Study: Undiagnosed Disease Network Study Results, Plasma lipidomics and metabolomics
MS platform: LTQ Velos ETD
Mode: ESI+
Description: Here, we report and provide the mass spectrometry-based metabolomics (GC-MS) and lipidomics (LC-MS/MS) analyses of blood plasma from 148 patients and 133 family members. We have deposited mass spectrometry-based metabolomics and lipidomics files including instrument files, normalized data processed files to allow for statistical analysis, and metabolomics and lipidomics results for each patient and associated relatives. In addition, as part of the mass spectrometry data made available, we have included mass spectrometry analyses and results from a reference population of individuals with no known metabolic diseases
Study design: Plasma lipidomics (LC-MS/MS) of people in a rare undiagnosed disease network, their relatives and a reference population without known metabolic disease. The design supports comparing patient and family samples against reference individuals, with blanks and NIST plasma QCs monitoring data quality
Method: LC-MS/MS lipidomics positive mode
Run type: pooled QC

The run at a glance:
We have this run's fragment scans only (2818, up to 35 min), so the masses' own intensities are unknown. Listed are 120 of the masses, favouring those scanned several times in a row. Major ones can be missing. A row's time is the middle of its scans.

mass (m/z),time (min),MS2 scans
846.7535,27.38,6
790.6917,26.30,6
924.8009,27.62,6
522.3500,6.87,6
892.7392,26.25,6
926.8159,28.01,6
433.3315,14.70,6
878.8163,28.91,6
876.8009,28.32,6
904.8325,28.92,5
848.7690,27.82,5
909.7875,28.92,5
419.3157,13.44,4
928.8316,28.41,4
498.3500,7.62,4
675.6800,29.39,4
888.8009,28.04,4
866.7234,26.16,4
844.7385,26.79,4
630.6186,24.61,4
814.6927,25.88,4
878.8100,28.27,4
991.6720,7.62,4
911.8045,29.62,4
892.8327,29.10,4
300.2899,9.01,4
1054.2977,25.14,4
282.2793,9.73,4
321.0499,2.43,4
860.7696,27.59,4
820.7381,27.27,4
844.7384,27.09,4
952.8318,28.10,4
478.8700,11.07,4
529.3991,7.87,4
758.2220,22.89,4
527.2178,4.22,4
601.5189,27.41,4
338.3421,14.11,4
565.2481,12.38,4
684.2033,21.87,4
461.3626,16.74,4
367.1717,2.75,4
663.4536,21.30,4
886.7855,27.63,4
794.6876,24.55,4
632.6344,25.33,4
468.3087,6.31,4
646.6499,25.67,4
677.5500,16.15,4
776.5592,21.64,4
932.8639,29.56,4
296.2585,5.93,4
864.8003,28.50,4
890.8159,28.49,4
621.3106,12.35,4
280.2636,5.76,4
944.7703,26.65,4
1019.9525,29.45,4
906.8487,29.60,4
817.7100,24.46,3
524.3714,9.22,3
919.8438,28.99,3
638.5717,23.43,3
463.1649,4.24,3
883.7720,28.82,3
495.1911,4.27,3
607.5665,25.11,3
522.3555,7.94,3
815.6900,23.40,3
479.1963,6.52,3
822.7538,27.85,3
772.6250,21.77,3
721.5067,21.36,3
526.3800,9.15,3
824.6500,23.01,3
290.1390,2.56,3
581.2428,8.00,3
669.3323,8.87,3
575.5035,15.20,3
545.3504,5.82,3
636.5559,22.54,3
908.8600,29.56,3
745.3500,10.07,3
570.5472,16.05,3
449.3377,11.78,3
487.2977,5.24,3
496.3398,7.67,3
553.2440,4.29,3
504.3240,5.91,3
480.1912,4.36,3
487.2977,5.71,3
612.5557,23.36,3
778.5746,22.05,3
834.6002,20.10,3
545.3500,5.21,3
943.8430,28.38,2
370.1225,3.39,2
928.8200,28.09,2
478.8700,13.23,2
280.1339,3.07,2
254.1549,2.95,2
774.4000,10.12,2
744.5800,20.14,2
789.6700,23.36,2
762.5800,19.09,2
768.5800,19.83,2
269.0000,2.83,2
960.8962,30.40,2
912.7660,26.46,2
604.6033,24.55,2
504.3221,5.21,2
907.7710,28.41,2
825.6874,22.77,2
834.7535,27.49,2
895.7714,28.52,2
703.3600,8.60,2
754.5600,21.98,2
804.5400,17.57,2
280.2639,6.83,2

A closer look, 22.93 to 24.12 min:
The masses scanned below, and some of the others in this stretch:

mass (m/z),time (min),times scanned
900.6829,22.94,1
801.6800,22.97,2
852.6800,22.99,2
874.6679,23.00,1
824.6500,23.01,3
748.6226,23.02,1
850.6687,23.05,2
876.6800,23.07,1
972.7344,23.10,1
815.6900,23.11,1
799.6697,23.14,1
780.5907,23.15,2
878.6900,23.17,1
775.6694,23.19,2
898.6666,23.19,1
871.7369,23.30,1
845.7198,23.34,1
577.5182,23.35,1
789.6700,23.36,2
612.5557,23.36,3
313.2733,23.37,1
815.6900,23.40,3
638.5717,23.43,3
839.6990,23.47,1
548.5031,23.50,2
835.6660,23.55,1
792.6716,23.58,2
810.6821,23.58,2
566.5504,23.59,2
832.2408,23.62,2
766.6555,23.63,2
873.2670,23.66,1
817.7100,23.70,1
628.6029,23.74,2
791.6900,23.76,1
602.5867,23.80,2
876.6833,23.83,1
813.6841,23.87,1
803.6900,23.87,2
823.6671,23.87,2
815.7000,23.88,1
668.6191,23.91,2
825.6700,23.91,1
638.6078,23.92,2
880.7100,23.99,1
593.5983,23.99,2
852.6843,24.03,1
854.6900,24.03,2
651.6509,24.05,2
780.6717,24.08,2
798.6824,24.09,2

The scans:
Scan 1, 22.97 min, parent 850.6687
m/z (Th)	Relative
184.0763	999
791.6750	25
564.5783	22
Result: Likely the lipid PC O-42:5 (C50H92NO7P, [M+H]+). (p = 0.82).
Peak assignments:
- 184.0763 C12H10NO+

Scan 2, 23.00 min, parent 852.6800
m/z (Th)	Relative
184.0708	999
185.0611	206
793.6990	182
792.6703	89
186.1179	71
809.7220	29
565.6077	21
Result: Ion formula C50H95NO7P+; adduct and structure open. A better scan would help confirm this.

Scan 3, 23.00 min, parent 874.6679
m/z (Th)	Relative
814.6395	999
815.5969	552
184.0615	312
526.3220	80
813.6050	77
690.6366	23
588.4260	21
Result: Ion formula probably C52H93NO7P+. A better scan would help confirm this.

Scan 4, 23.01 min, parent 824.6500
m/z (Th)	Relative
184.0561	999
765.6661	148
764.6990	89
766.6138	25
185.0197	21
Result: Ion formula C48H91NO7P+; adduct and structure open. A better scan would help confirm this.

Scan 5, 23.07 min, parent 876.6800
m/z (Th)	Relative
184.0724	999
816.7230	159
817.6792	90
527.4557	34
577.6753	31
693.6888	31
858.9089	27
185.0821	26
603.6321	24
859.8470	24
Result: ether phosphatidylcholine; PC O-44:6; C52H94NO7P; [M+H]+.

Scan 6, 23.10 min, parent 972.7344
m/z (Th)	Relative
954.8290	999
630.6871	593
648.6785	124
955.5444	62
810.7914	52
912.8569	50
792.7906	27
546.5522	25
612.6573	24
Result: Ion formula C54H102NO13+; adduct and structure open. A better scan would help confirm this. Much of the strong signal is not assigned to this ion.

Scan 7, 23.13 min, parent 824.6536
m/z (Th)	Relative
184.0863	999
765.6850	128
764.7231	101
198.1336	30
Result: Tentatively the lipid PC 40:2 (C48H92NO8P, [M+H-H2O]+). A better scan would help confirm this. (p = 0.67)

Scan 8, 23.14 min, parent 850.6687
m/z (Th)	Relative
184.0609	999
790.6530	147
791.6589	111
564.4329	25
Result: Ion C50H93NO7P+, likely [M+H]+ of C50H92NO7P; structure open. A better scan would help confirm this. (p = 0.76).
Peak assignments:
- 791.6589 C48H90NO5P+•
- 184.0609 C8H10NO4+

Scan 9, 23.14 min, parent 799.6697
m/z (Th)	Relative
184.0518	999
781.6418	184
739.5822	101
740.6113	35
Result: Likely the lipid SM 41:2;O2 (C46H91N2O6P, [M+H]+). A better scan would help confirm this. (p = 0.72)

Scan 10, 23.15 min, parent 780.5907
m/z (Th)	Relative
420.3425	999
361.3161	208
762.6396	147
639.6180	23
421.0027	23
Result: Ion formula probably C45H83NO7P+. A better scan would help confirm this.

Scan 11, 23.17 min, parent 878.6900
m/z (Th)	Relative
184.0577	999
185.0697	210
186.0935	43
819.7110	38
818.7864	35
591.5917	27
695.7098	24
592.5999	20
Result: Ion formula probably C52H95NO7P+. The selected precursor is its M+2 isotope peak.

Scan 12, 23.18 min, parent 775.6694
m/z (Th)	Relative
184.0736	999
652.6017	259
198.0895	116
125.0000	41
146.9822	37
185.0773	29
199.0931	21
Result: Tentatively the lipid SM 39:0;O2 (C44H91N2O6P, [M+H]+). (p = 0.60).
Peak assignments:
- 198.0895 C6H17NO4P+
- 184.0736 C5H15NO4P+
- 125.0000 C2H6O4P+

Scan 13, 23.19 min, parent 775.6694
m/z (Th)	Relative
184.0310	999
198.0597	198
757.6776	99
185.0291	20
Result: Ion formula probably C44H92N2O6P+.

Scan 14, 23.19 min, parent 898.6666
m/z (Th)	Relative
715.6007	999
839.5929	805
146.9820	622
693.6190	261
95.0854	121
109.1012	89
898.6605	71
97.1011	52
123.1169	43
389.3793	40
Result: Tentatively the lipid PC O-44:6 (C52H94NO7P, [M+Na]+). (p = 0.66).
Peak assignments:
- 898.6605 C52H94NNaO7P+ precursor
- 839.5929 C49H85NaO7P+
- 146.9820 C2H5NaO4P+
- 123.1169 C9H15+
- 109.1012 C8H13+
- 97.1011 C7H13+
- 95.0854 C7H11+

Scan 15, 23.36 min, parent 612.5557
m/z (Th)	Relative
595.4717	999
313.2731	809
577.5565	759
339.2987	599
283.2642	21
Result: Ion formula C37H74NO5+; adduct and structure open.

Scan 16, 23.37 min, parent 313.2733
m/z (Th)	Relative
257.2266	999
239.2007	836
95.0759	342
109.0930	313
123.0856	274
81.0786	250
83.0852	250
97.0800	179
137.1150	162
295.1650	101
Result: Ion formula C19H37O3+; adduct and structure open. A better scan would help confirm this.

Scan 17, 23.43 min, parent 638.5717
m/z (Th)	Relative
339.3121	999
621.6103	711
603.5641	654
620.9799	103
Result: Ion formula probably C39H76NO5+. A better scan would help confirm this.

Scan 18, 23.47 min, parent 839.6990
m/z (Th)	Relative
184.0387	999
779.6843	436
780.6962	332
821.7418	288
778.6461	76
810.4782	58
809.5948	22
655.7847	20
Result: Ion formula probably C49H96N2O6P+. A better scan would help confirm this.

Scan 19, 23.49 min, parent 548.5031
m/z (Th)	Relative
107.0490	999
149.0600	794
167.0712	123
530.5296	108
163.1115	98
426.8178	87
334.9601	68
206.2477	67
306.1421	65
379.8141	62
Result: [M+NH4]+ of C35H62O3; probably Irganox 1076, CCCCCCCCCCCCCCCCCCOC(=O)CCc1cc(C(C)(C)C)c(O)c(C(C)(C)C)c1 or a near isomer. (p = 0.78). Likely class: Fatty Acyls. A better scan would help confirm this.
Peak assignments:
- 167.0712 C9H11O3+
- 163.1115 C11H15O+
- 149.0600 C9H9O2+
- 107.0490 C7H7O+

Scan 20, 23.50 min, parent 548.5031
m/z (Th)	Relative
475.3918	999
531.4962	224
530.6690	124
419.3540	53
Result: Ion formula C35H66NO3+; adduct and structure open. A better scan would help confirm this. Much of the strong signal is not assigned to this ion.

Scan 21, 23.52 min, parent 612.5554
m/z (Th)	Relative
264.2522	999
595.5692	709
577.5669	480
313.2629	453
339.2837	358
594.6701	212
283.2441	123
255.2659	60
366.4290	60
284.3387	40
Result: Ion formula probably C37H74NO5+.

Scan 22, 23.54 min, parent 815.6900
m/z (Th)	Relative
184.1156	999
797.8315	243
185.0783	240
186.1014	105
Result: Ion formula probably C47H94N2O6P+. The selected precursor is its M+2 isotope peak.

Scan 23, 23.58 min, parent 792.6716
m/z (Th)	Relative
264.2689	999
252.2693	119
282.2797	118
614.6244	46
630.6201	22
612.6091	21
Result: Likely the lipid HexCer 42:2;O2 (C48H91NO8, [M+H-H2O]+). (p = 0.82).
Peak assignments:
- 614.6244 C42H80NO+
- 282.2797 C18H36NO+
- 264.2689 C18H34N+
- 252.2693 C17H34N+

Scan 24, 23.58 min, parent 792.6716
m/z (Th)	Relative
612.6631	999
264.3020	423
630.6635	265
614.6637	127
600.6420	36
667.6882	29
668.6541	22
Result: Ion formula probably C48H90NO7+. This ion alone may not settle the call.

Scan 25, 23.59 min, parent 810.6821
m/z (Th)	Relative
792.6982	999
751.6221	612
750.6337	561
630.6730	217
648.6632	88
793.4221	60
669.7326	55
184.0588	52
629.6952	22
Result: Ion formula probably C48H92NO8+. A better scan would help confirm this. Much of the strong signal is not assigned to this ion.

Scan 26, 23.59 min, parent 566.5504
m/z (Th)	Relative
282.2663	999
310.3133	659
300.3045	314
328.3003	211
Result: Ion formula probably C36H72NO3+.

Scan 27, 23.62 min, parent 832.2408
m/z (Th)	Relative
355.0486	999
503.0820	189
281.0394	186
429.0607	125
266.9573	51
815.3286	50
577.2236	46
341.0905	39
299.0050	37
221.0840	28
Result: Reads as siloxane background ion. A better scan would help confirm this. (p = 0.93)

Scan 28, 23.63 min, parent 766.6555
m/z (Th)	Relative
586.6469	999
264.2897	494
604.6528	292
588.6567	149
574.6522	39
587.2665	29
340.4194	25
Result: Ion formula C46H88NO7+; adduct and structure open. A better scan would help confirm this.

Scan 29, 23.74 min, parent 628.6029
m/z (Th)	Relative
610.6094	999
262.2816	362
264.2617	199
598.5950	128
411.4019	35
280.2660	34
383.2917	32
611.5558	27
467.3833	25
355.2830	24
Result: Ion formula C42H78NO2+; adduct and structure open. A better scan would help confirm this. Much of the strong signal is not assigned to this ion.

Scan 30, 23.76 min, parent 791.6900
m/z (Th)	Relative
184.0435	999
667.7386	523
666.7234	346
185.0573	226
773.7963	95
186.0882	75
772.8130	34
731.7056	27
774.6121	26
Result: Tentatively the lipid SM 40:0;O2 (C45H93N2O6P, [M+H]+). The selected precursor is its M+2 isotope peak. (p = 0.57)

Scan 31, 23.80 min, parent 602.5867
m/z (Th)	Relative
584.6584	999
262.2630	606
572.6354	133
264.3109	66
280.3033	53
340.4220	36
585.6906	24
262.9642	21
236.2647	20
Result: Ion formula C40H76NO2+; adduct and structure open. A better scan would help confirm this. Much of the strong signal is not assigned to this ion.

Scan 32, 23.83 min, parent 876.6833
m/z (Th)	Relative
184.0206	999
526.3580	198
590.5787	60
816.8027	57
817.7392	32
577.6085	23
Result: Ion formula probably C52H95NO7P+. A better scan would help confirm this. Much of the strong signal is not assigned to this ion.

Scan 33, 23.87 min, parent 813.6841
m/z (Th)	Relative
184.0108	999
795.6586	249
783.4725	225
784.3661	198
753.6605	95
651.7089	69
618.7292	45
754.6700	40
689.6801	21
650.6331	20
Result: Ion formula probably C47H94N2O6P+. A better scan would help confirm this.

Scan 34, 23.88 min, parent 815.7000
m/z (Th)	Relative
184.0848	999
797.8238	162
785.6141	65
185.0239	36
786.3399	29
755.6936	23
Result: Tentatively the lipid SM 42:1;O2 (C47H95N2O6P, [M+H]+). (p = 0.68).
Peak assignments:
- 184.0848 C8H12N2O3+•

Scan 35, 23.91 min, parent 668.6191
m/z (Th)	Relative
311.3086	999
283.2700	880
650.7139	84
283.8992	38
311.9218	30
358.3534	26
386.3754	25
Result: Ion formula probably C41H82NO5+. Much of the strong signal is not assigned to this ion.

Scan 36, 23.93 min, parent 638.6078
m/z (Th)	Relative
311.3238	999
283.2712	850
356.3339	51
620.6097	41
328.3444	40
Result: Ion formula probably C40H80NO4+. A better scan would help confirm this. Much of the strong signal is not assigned to this ion.

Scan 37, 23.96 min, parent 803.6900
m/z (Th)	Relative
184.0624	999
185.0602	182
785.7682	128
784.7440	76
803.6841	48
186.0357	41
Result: Ion formula probably C46H94N2O6P+. The selected precursor is its M+2 isotope peak.

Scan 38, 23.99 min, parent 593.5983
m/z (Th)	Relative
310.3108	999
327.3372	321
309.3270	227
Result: [M+H]+ of C38H76N2O2; probably CCCCCCCCCCCCCCCCCC(=O)NCCNC(=O)CCCCCCCCCCCCCCCCC or a near isomer. (p = 0.75). Likely class: Fatty Acyls.
Peak assignments:
- 327.3372 C20H43N2O+
- 310.3108 C20H40NO+
- 309.3270 C20H41N2+

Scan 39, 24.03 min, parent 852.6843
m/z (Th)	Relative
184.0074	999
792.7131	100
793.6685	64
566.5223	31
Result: Ion formula probably C50H95NO7P+. A better scan would help confirm this. (p = 0.79)

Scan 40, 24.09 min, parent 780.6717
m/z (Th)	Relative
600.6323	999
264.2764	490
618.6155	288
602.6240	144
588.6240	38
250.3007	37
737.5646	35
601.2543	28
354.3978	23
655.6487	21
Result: Ion formula probably C47H90NO7+.

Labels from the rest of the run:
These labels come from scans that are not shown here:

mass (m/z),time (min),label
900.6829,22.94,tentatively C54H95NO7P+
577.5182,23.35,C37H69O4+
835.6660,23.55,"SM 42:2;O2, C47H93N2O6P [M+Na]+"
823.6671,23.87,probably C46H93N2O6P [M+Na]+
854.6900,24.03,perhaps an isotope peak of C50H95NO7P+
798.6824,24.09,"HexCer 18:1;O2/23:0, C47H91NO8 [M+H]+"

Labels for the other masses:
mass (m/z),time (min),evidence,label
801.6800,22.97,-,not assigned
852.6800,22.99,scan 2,probably C50H95NO7P+
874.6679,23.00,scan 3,tentatively C52H93NO7P+
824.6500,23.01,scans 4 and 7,"tentatively PC 40:2, C48H92NO8P [M+H-H2O]+"
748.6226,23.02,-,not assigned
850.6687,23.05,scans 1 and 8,"likely PC O-42:5, C50H92NO7P [M+H]+"
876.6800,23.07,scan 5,"PC O-44:6, C52H94NO7P [M+H]+"
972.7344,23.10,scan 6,probably C54H102NO13+ (the spectrum may be mixed)
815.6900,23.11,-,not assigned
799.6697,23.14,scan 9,"likely SM 41:2;O2, C46H91N2O6P [M+H]+"
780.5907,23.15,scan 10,tentatively C45H83NO7P+
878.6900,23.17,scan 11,perhaps an isotope peak of C52H95NO7P+
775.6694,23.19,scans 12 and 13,"tentatively SM 39:0;O2, C44H91N2O6P [M+H]+"
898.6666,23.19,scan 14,"tentatively PC O-44:6, C52H94NO7P [M+Na]+"
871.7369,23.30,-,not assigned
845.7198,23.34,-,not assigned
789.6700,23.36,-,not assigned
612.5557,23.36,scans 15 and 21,probably C37H74NO5+
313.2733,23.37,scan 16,probably C19H37O3+
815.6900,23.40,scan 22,perhaps an isotope peak of C47H94N2O6P+
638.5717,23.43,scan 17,tentatively C39H76NO5+
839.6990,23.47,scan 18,tentatively C49H96N2O6P+
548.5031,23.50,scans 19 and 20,"likely Irganox 1076 or an isomer, C35H62O3 [M+NH4]+, usually a lab contaminant"
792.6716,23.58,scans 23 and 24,"likely HexCer 42:2;O2, C48H91NO8 [M+H-H2O]+"
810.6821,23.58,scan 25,tentatively C48H92NO8+ (the spectrum may be mixed)
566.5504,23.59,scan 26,tentatively C36H72NO3+
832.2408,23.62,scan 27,probably a siloxane background ion
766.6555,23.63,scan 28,probably C46H88NO7+
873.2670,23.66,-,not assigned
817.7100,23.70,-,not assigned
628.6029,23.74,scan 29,probably C42H78NO2+ (the spectrum may be mixed)
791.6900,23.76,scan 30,perhaps an isotope peak of C45H94N2O6P+
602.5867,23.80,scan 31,probably C40H76NO2+ (the spectrum may be mixed)
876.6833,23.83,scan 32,tentatively C52H95NO7P+ (the spectrum may be mixed)
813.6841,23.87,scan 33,tentatively C47H94N2O6P+
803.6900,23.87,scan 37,perhaps an isotope peak of C46H94N2O6P+
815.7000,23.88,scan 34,"tentatively SM 42:1;O2, C47H95N2O6P [M+H]+"
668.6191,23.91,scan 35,tentatively C41H82NO5+ (the spectrum may be mixed)
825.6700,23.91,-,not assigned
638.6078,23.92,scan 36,tentatively C40H80NO4+ (the spectrum may be mixed)
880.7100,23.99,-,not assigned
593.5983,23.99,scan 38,"likely CCCCCCCCCCCCCCCCCC(=O)NCCNC(=O)CCCCCCCCCCCCCCCCC or an isomer, C38H76N2O2 [M+H]+, usually a lab contaminant"
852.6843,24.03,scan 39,tentatively C50H95NO7P+
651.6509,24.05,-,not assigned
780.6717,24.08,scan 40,tentatively C47H90NO7+